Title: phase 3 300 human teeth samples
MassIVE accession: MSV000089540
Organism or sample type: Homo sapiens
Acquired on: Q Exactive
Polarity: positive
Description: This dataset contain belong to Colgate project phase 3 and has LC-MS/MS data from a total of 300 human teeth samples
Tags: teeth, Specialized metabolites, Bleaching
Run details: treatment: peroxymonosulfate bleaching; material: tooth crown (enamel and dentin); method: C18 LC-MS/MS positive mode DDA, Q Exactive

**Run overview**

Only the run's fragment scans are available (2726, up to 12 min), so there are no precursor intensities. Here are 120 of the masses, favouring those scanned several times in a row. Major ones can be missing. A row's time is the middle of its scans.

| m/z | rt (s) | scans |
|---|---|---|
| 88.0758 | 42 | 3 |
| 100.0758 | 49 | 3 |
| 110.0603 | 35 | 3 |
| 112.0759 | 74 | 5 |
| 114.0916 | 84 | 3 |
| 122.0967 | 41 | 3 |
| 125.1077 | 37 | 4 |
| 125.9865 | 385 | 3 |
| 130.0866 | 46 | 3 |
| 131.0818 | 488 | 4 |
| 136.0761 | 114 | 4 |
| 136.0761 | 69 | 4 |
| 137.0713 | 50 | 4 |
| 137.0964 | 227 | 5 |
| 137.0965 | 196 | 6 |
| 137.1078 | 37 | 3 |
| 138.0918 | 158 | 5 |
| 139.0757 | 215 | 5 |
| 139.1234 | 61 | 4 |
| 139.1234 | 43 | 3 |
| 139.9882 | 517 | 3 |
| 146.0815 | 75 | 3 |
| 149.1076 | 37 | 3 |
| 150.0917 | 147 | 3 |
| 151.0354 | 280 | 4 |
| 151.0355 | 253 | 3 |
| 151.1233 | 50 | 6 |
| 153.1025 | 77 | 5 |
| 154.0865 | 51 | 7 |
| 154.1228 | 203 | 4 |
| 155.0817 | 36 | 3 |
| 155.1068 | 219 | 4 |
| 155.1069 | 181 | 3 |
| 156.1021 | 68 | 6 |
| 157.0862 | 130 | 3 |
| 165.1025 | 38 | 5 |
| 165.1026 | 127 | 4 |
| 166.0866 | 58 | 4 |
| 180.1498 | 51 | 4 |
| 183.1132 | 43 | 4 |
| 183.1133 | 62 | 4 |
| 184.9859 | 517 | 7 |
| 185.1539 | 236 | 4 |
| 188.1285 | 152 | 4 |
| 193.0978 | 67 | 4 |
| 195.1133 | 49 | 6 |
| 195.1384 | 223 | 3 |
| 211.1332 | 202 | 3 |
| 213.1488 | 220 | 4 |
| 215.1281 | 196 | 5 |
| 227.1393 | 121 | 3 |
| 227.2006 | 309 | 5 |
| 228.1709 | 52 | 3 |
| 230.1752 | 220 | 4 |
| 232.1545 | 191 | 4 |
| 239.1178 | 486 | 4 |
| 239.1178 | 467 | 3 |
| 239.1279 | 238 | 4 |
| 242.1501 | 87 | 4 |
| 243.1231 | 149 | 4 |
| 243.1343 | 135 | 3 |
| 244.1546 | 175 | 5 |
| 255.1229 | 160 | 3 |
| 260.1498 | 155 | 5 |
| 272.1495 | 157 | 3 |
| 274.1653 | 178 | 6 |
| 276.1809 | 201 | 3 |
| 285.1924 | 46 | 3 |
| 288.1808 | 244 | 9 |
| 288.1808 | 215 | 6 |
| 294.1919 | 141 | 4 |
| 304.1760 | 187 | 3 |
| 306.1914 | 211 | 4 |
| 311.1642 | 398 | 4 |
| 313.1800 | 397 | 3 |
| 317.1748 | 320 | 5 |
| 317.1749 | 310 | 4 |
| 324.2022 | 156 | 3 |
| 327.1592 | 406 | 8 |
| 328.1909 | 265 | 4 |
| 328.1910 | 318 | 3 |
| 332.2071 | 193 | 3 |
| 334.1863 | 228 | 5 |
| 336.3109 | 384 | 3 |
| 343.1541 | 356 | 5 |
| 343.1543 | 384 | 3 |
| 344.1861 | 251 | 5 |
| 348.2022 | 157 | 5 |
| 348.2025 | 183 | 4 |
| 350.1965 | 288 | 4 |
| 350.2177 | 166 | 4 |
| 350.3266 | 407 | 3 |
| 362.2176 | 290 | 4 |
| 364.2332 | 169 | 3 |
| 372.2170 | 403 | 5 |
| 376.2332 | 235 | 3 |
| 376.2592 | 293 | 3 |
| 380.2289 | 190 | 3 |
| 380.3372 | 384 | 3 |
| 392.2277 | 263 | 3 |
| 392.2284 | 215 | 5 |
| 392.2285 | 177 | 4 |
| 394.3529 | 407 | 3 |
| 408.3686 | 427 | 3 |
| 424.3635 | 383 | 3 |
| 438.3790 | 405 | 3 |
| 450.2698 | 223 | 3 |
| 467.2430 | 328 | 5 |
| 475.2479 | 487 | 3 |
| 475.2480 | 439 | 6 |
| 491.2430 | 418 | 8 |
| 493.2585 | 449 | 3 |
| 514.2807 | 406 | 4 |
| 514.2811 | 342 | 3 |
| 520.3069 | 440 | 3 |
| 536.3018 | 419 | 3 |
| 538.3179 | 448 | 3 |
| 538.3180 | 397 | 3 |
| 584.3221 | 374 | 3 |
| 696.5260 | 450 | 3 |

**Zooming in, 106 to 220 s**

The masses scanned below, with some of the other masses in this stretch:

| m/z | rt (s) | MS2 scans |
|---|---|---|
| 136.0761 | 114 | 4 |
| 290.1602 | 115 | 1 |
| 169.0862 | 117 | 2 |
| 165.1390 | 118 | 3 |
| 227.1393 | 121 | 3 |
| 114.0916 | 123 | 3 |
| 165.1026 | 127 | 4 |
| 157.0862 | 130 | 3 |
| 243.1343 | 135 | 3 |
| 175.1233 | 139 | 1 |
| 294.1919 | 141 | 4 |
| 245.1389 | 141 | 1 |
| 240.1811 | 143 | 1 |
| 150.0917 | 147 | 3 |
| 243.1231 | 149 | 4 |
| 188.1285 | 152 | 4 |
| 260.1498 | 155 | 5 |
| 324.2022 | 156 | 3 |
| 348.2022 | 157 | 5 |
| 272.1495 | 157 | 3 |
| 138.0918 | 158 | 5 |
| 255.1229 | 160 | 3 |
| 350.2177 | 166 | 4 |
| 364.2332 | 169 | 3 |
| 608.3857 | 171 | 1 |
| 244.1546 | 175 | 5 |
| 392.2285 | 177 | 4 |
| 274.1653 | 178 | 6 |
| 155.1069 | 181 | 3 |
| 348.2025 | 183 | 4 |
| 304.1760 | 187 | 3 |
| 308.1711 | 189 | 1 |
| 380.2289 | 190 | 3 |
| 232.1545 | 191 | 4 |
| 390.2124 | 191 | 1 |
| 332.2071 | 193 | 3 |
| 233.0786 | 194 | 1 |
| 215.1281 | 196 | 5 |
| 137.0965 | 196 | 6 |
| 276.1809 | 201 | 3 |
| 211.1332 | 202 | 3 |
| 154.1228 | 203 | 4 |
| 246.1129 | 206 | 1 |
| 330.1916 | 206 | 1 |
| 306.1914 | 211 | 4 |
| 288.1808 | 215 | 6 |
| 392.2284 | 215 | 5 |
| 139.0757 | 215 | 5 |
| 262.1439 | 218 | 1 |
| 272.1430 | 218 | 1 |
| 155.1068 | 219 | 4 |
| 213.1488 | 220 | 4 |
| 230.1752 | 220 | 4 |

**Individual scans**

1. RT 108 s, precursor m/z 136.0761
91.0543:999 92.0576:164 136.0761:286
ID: Composition C8H10NO+; not identified further. (p = 0.95).
Peak formulas, by exact mass:
- m/z 91.0543 C7H7+ loss of CH3NO
- m/z 136.0761 precursor

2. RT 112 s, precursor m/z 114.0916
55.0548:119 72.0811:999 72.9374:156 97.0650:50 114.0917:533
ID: Composition C6H12NO+; not identified further. (p = 0.99).
Peak formulas, by exact mass:
- m/z 55.0548 C4H7+ loss of C2H5NO
- m/z 72.0811 C4H10N+ loss of C2H2O
- m/z 97.0650 C6H9O+ loss of NH3
- m/z 114.0917 precursor

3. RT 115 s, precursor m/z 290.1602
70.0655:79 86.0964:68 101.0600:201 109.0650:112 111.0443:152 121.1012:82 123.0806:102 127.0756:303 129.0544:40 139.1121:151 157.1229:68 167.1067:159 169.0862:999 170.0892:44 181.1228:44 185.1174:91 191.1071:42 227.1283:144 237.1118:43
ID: Likely formula C13H20O6 ([M+NH4]+, ion C13H24NO6+). (p = 0.91).
Chance of each structure for C13H20O6 [M+NH4]+:
- 0.05 6,8-dioxotridecanedioic acid, O=C(O)CCCCC(=O)CC(=O)CCCCC(=O)O
- 0.03 CCC1CC(=O)OC(C)CC(=O)OC(C)CC(=O)O1
- 0.03 CC(C)(CC(=O)CC(=O)CC(C)(C)C(=O)O)C(=O)O (in silico)
- 0.89 none of these
Peak formulas, by exact mass:
- m/z 101.0600 C5H9O2+
- m/z 109.0650 C7H9O+
- m/z 111.0443 C6H7O2+
- m/z 121.1012 C9H13+
- m/z 127.0756 C7H11O2+
- m/z 129.0544 C6H9O3+
- m/z 139.1121 C9H15O+
- m/z 157.1229 C9H17O2+
- m/z 167.1067 C10H15O2+
- m/z 169.0862 C9H13O3+
- m/z 181.1228 C11H17O2+
- m/z 185.1174 C10H17O3+
- m/z 191.1071 C12H15O2+
- m/z 227.1283 C12H19O4+ loss of CH5NO2
- m/z 237.1118 C13H17O4+ loss of 2 H2O + NH3

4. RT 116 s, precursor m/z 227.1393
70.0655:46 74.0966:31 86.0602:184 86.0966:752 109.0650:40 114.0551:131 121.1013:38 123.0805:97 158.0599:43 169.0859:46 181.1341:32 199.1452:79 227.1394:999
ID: Likely formula C11H18N2O3 ([M+H]+, ion C11H19N2O3+). (p = 0.98). Likely class: Carboxylic acids and derivatives.
Chance of each structure for C11H18N2O3 [M+H]+:
- 0.26 CC(C)CC1NC(=O)C2C(O)CCN2C1=O
- 0.15 cyclo(L-Leu-L-4-Hyp), CC(C)CC1NC(=O)C2CC(O)CN2C1=O
- 0.06 CCC(C)C1NC(=O)C2CC(O)CN2C1=O
- 0.05 CCC(C)C1NC(=O)C2C(O)CCN2C1=O
- 0.05 CC(C)CC1N=C(O)C2CCC(O)N2C1=O
- 0.43 none of these
Peak formulas, by exact mass:
- m/z 70.0655 C4H8N+
- m/z 74.0966 C4H12N+
- m/z 86.0602 C4H8NO+
- m/z 86.0966 C5H12N+
- m/z 109.0650 C7H9O+
- m/z 114.0551 C5H8NO2+
- m/z 121.1013 C9H13+
- m/z 169.0859 C9H13O3+ loss of C2H6N2
- m/z 181.1341 C10H17N2O+ loss of CH2O2
- m/z 199.1452 C10H19N2O2+ loss of CO
- m/z 227.1394 precursor

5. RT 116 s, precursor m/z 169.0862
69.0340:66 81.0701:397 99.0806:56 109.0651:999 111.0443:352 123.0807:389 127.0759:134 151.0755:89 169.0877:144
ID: Composition C9H13O3+; not identified further. (p = 1.00).
Peak formulas, by exact mass:
- m/z 69.0340 C4H5O+
- m/z 81.0701 C6H9+ loss of C3H4O3
- m/z 99.0806 C6H11O+ loss of C3H2O2
- m/z 109.0651 C7H9O+ loss of C2H4O2
- m/z 111.0443 C6H7O2+ loss of C3H6O
- m/z 127.0759 C7H11O2+ loss of C2H2O
- m/z 151.0755 C9H11O2+ loss of H2O
- m/z 169.0877 precursor

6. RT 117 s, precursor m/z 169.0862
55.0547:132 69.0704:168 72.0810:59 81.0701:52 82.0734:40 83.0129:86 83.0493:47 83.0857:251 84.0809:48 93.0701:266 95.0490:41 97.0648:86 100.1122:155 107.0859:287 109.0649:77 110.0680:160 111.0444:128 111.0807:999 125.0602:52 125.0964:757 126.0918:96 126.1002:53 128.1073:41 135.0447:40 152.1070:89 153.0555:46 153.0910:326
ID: Composition C9H13O3+; not identified further. Possibly formed in the source. (p = 0.99).
Peak formulas, by exact mass:
- m/z 55.0547 C4H7+
- m/z 69.0704 C5H9+
- m/z 81.0701 C6H9+ loss of C3H4O3
- m/z 83.0129 C4H3O2+ loss of C5H10O
- m/z 83.0493 C5H7O+ loss of C4H6O2
- m/z 83.0857 C6H11+ loss of C3H2O3
- m/z 93.0701 C7H9+ loss of C2H4O3
- m/z 95.0490 C6H7O+ loss of C3H6O2
- m/z 97.0648 C6H9O+ loss of C3H4O2
- m/z 107.0859 C8H11+ loss of CH2O3
- m/z 109.0649 C7H9O+ loss of C2H4O2
- m/z 111.0444 C6H7O2+ loss of C3H6O
- m/z 111.0807 C7H11O+ loss of C2H2O2
- m/z 125.0602 C7H9O2+ loss of C2H4O
- m/z 125.0964 C8H13O+ loss of CO2
- m/z 135.0447 C8H7O2+
- m/z 153.0555 C8H9O3+ loss of CH4

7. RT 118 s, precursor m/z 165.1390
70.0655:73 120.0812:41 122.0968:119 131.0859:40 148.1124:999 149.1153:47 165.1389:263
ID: Composition C10H17N2+; not identified further. (p = 1.00).
Peak formulas, by exact mass:
- m/z 70.0655 C4H8N+ loss of C6H9N
- m/z 120.0812 C8H10N+ loss of C2H7N
- m/z 122.0968 C8H12N+ loss of C2H5N
- m/z 148.1124 C10H14N+ loss of NH3
- m/z 165.1389 precursor

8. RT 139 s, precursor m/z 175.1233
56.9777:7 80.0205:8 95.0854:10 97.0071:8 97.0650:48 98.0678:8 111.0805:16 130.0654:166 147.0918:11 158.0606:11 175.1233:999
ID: Composition C11H15N2+; not identified further. (p = 0.97).
Chance of each structure for C11H14N2 [M+H]+:
- 0.20 Gramine, CN(C)Cc1c[nH]c2ccccc12
- 0.07 N-(1H-indol-3-ylmethyl)ethanamine, CCNCc1c[nH]c2ccccc12
- 0.73 none of these
Peak formulas, by exact mass:
- m/z 95.0854 C7H11+ loss of C4H4N2
- m/z 130.0654 C9H8N+ loss of C2H7N
- m/z 147.0918 C9H11N2+ loss of C2H4
- m/z 175.1233 precursor

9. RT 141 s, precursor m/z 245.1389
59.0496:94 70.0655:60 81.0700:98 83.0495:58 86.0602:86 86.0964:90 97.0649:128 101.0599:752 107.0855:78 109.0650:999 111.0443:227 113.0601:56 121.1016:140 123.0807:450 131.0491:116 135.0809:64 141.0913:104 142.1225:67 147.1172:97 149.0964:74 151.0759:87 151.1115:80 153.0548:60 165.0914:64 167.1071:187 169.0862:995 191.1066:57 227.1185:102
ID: Composition C12H21O5+; not identified further. (p = 0.98).
Peak formulas, by exact mass:
- m/z 59.0496 C3H7O+
- m/z 81.0700 C6H9+
- m/z 83.0495 C5H7O+
- m/z 97.0649 C6H9O+
- m/z 101.0599 C5H9O2+
- m/z 107.0855 C8H11+
- m/z 109.0650 C7H9O+
- m/z 111.0443 C6H7O2+
- m/z 113.0601 C6H9O2+
- m/z 121.1016 C9H13+
- m/z 131.0491 C9H7O+
- m/z 135.0809 C9H11O+
- m/z 141.0913 C8H13O2+
- m/z 147.1172 C11H15+
- m/z 149.0964 C10H13O+
- m/z 151.0759 C9H11O2+
- m/z 151.1115 C10H15O+ loss of C2H6O4
- m/z 165.0914 C10H13O2+
- m/z 167.1071 C10H15O2+ loss of C2H6O3
- m/z 169.0862 C9H13O3+ loss of C3H8O2
- m/z 191.1066 C12H15O2+ loss of 3 H2O

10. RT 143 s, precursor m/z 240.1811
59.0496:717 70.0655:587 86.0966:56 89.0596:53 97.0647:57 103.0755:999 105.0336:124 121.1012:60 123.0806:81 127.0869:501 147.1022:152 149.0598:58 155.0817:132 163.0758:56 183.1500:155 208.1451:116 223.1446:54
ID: Composition C10H26NO5+; not identified further. (p = 1.00). Likely class: Organooxygen compounds.
Peak formulas, by exact mass:
- m/z 59.0496 C3H7O+
- m/z 89.0596 C4H9O2+
- m/z 97.0647 C6H9O+
- m/z 103.0755 C5H11O2+
- m/z 121.1012 C9H13+
- m/z 147.1022 C7H15O3+

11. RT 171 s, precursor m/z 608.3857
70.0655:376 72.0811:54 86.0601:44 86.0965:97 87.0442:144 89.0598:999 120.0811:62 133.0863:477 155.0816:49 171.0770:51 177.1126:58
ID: Composition C26H58NO14+; not identified further. (p = 1.00). Likely class: Organooxygen compounds.
Peak formulas, by exact mass:
- m/z 87.0442 C4H7O2+
- m/z 89.0598 C4H9O2+
- m/z 133.0863 C6H13O3+
- m/z 177.1126 C8H17O4+

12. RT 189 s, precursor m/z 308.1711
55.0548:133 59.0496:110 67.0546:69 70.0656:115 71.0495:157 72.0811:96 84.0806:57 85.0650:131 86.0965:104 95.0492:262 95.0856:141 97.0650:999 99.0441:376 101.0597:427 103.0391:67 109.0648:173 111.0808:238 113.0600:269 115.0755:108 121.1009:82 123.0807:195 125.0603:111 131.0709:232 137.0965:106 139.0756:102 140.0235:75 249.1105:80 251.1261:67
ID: Likely formula C13H22O7 ([M+NH4]+, ion C13H26NO7+). (p = 0.92).
Peak formulas, by exact mass:
- m/z 55.0548 C4H7+
- m/z 59.0496 C3H7O+
- m/z 67.0546 C5H7+
- m/z 71.0495 C4H7O+
- m/z 85.0650 C5H9O+
- m/z 95.0492 C6H7O+
- m/z 95.0856 C7H11+
- m/z 97.0650 C6H9O+
- m/z 99.0441 C5H7O2+
- m/z 101.0597 C5H9O2+
- m/z 103.0391 C4H7O3+
- m/z 109.0648 C7H9O+
- m/z 111.0808 C7H11O+
- m/z 113.0600 C6H9O2+
- m/z 115.0755 C6H11O2+
- m/z 121.1009 C9H13+
- m/z 125.0603 C7H9O2+
- m/z 131.0709 C6H11O3+
- m/z 137.0965 C9H13O+
- m/z 139.0756 C8H11O2+

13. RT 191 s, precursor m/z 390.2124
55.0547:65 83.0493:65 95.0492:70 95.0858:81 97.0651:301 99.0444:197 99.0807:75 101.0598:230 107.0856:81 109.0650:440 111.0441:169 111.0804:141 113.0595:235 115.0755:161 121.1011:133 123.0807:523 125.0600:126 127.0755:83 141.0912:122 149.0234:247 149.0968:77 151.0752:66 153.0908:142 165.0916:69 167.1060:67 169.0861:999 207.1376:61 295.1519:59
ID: Composition C18H32NO8+; not identified further. (p = 0.91).
Peak formulas, by exact mass:
- m/z 55.0547 C4H7+
- m/z 83.0493 C5H7O+
- m/z 95.0492 C6H7O+
- m/z 95.0858 C7H11+
- m/z 97.0651 C6H9O+
- m/z 99.0444 C5H7O2+
- m/z 99.0807 C6H11O+
- m/z 101.0598 C5H9O2+
- m/z 107.0856 C8H11+
- m/z 109.0650 C7H9O+
- m/z 111.0441 C6H7O2+
- m/z 111.0804 C7H11O+
- m/z 113.0595 C6H9O2+
- m/z 115.0755 C6H11O2+
- m/z 121.1011 C9H13+
- m/z 125.0600 C7H9O2+
- m/z 127.0755 C7H11O2+
- m/z 141.0912 C8H13O2+
- m/z 149.0234 C8H5O3+
- m/z 149.0968 C10H13O+
- m/z 151.0752 C9H11O2+
- m/z 153.0908 C9H13O2+
- m/z 165.0916 C10H13O2+
- m/z 169.0861 C9H13O3+
- m/z 207.1376 C13H19O2+

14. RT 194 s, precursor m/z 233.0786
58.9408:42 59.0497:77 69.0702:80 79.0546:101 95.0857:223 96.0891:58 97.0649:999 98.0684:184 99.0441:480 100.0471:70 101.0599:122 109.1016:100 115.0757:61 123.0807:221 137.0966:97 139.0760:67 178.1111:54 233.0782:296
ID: Likely formula C11H14O4 ([M+Na]+, ion C11H14NaO4+). (p = 0.90). Likely class: Benzene and substituted derivatives. Another ion of the same compound would help confirm this.
Peak formulas, by exact mass:
- m/z 59.0497 C3H7O+
- m/z 69.0702 C5H9+
- m/z 79.0546 C6H7+
- m/z 95.0857 C7H11+
- m/z 97.0649 C6H9O+
- m/z 99.0441 C5H7O2+
- m/z 101.0599 C5H9O2+
- m/z 109.1016 C8H13+
- m/z 115.0757 C6H11O2+
- m/z 137.0966 C9H13O+ loss of C2HNaO3
- m/z 139.0760 C8H11O2+ loss of C3H3NaO2
- m/z 233.0782 precursor

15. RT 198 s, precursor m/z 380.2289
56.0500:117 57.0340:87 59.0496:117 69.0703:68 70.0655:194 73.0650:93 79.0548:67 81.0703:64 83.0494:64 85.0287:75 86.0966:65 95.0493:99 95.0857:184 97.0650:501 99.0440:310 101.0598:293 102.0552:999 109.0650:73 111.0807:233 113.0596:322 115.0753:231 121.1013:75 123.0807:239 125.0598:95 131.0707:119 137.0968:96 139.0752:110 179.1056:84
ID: Best ion formula, uncertain: C17H34NO8+. (p = 0.72).
Peak formulas, by exact mass:
- m/z 56.0500 C3H6N+
- m/z 57.0340 C3H5O+
- m/z 59.0496 C3H7O+
- m/z 69.0703 C5H9+
- m/z 70.0655 C4H8N+
- m/z 73.0650 C4H9O+
- m/z 79.0548 C6H7+
- m/z 81.0703 C6H9+
- m/z 83.0494 C5H7O+
- m/z 85.0287 C4H5O2+
- m/z 86.0966 C5H12N+
- m/z 95.0493 C6H7O+
- m/z 95.0857 C7H11+
- m/z 97.0650 C6H9O+
- m/z 99.0440 C5H7O2+
- m/z 101.0598 C5H9O2+
- m/z 102.0552 C4H8NO2+
- m/z 109.0650 C7H9O+
- m/z 111.0807 C7H11O+
- m/z 113.0596 C6H9O2+
- m/z 115.0753 C6H11O2+
- m/z 121.1013 C9H13+
- m/z 125.0598 C7H9O2+
- m/z 131.0707 C6H11O3+
- m/z 137.0968 C9H13O+
- m/z 139.0752 C8H11O2+

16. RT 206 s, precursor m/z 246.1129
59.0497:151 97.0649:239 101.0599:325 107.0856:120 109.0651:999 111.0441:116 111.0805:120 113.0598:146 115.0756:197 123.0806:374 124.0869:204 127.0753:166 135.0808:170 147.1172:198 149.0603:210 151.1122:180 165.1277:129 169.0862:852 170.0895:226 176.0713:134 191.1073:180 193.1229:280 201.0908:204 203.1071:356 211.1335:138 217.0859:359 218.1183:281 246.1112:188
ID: Composition C14H16NO3+; not identified further. (p = 0.99).
Peak formulas, by exact mass:
- m/z 59.0497 C3H7O+
- m/z 97.0649 C6H9O+
- m/z 101.0599 C5H9O2+
- m/z 107.0856 C8H11+
- m/z 109.0651 C7H9O+
- m/z 111.0441 C6H7O2+
- m/z 111.0805 C7H11O+
- m/z 113.0598 C6H9O2+
- m/z 115.0756 C6H11O2+
- m/z 127.0753 C7H11O2+
- m/z 135.0808 C9H11O+
- m/z 147.1172 C11H15+ loss of C3HNO3
- m/z 149.0603 C9H9O2+ loss of C5H7NO
- m/z 169.0862 C9H13O3+ loss of C5H3N
- m/z 176.0713 C10H10NO2+ loss of C4H6O
- m/z 191.1073 C12H15O2+ loss of C2HNO
- m/z 201.0908 C13H13O2+ loss of CH3NO
- m/z 203.1071 C13H15O2+ loss of HNCO
- m/z 217.0859 C13H13O3+ loss of CH3N
- m/z 218.1183 C13H16NO2+ loss of CO
- m/z 246.1112 precursor

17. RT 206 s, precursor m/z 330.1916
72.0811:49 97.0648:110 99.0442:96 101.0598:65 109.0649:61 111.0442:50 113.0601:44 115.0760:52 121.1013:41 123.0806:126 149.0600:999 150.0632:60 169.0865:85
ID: Likely formula C16H24O6 ([M+NH4]+, ion C16H28NO6+). (p = 0.96). Likely class: Benzene and substituted derivatives.
Chance of each structure for C16H24O6 [M+NH4]+:
- 0.47 2-[2-[2-(2-methoxyethoxy)ethoxy]ethoxy]ethyl benzoate, COCCOCCOCCOCCOC(=O)c1ccccc1
- 0.53 none of these
Peak formulas, by exact mass:
- m/z 97.0648 C6H9O+
- m/z 99.0442 C5H7O2+
- m/z 101.0598 C5H9O2+
- m/z 109.0649 C7H9O+
- m/z 111.0442 C6H7O2+
- m/z 113.0601 C6H9O2+
- m/z 115.0760 C6H11O2+
- m/z 121.1013 C9H13+
- m/z 149.0600 C9H9O2+
- m/z 169.0865 C9H13O3+

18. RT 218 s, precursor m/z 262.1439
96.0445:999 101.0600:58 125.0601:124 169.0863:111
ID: Likely formula C15H19NO3 ([M+H]+, ion C15H20NO3+). (p = 0.87).
Peak formulas, by exact mass:
- m/z 96.0445 C5H6NO+
- m/z 101.0600 C5H9O2+
- m/z 125.0601 C7H9O2+
- m/z 169.0863 C9H13O3+ loss of C6H7N

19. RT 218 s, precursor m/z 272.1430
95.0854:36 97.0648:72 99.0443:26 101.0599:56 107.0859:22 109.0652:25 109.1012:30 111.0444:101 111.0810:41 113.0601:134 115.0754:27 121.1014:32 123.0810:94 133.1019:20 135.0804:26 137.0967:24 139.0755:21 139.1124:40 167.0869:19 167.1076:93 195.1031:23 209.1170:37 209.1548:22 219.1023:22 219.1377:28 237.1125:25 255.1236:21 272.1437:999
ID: Low-mass fragments fit 139.1124 C9H15O+, 137.0967 C9H13O+, 135.0804 C9H11O+, 133.1019 C10H13+, 121.1014 C9H13+, 115.0754 C6H11O2+, 113.0601 C6H9O2+, 111.0810 C7H11O+, 111.0444 C6H7O2+, 109.1012 C8H13+, 109.0652 C7H9O+, 107.0859 C8H11+, 101.0599 C5H9O2+, 99.0443 C5H7O2+, 97.0648 C6H9O+, 95.0854 C7H11+. Candidate ion formulas, none certain: C12H22N3O2S+, score 0.45.

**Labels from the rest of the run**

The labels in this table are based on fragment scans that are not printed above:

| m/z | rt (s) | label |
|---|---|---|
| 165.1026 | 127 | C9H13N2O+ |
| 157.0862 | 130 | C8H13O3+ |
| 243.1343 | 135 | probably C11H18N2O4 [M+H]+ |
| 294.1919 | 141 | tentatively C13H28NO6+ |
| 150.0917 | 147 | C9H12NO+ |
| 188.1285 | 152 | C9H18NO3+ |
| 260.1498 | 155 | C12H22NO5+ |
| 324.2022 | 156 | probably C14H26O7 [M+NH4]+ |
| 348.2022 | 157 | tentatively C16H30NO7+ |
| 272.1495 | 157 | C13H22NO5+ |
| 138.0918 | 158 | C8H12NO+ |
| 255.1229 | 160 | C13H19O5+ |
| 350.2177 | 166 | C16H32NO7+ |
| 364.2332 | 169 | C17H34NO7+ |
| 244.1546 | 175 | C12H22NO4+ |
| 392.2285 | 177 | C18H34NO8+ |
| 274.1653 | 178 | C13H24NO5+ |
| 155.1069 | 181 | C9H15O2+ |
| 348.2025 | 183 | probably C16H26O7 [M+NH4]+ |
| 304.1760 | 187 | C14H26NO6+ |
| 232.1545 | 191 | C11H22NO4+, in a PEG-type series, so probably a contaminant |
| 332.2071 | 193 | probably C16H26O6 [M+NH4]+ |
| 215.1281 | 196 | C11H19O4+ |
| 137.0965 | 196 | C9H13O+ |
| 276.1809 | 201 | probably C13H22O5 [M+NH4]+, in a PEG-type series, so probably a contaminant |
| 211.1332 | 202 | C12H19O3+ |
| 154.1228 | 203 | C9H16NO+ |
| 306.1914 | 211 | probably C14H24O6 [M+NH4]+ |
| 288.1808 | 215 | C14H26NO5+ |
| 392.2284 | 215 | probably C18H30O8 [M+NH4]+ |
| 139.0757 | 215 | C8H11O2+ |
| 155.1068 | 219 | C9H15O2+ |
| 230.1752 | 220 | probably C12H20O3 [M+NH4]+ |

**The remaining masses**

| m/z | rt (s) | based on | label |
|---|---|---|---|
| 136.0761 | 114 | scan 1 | C8H10NO+ |
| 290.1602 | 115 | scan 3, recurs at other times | probably C13H20O6 [M+NH4]+ (perhaps background, or a peak's tail) |
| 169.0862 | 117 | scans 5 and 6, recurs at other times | C9H13O3+ (perhaps background, or a peak's tail) |
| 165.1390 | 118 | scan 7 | C10H17N2+ |
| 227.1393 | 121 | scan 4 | probably C11H18N2O3 [M+H]+ |
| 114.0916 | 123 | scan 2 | C6H12NO+ |
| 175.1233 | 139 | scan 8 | C11H15N2+ |
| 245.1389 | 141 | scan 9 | C12H21O5+ |
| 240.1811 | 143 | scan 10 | C10H26NO5+ |
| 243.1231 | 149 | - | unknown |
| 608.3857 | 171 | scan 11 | C26H58NO14+ |
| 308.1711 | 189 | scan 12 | probably C13H22O7 [M+NH4]+ |
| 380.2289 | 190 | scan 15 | tentatively C17H34NO8+ |
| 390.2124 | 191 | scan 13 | C18H32NO8+ |
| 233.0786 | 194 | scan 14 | probably C11H14O4 [M+Na]+ |
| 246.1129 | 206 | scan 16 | C14H16NO3+ |
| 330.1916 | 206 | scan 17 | probably C16H24O6 [M+NH4]+ |
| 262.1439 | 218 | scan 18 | probably C15H19NO3 [M+H]+ |
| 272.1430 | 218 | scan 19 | unknown |
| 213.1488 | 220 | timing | probably [M+H]+ of the molecule that gives 230.1752 (C12H20O3) |

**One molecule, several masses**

- At 220 s, 2 masses probably come from one molecule, C12H20O3: 230.1752 [M+NH4]+ and 213.1488 [M+H]+.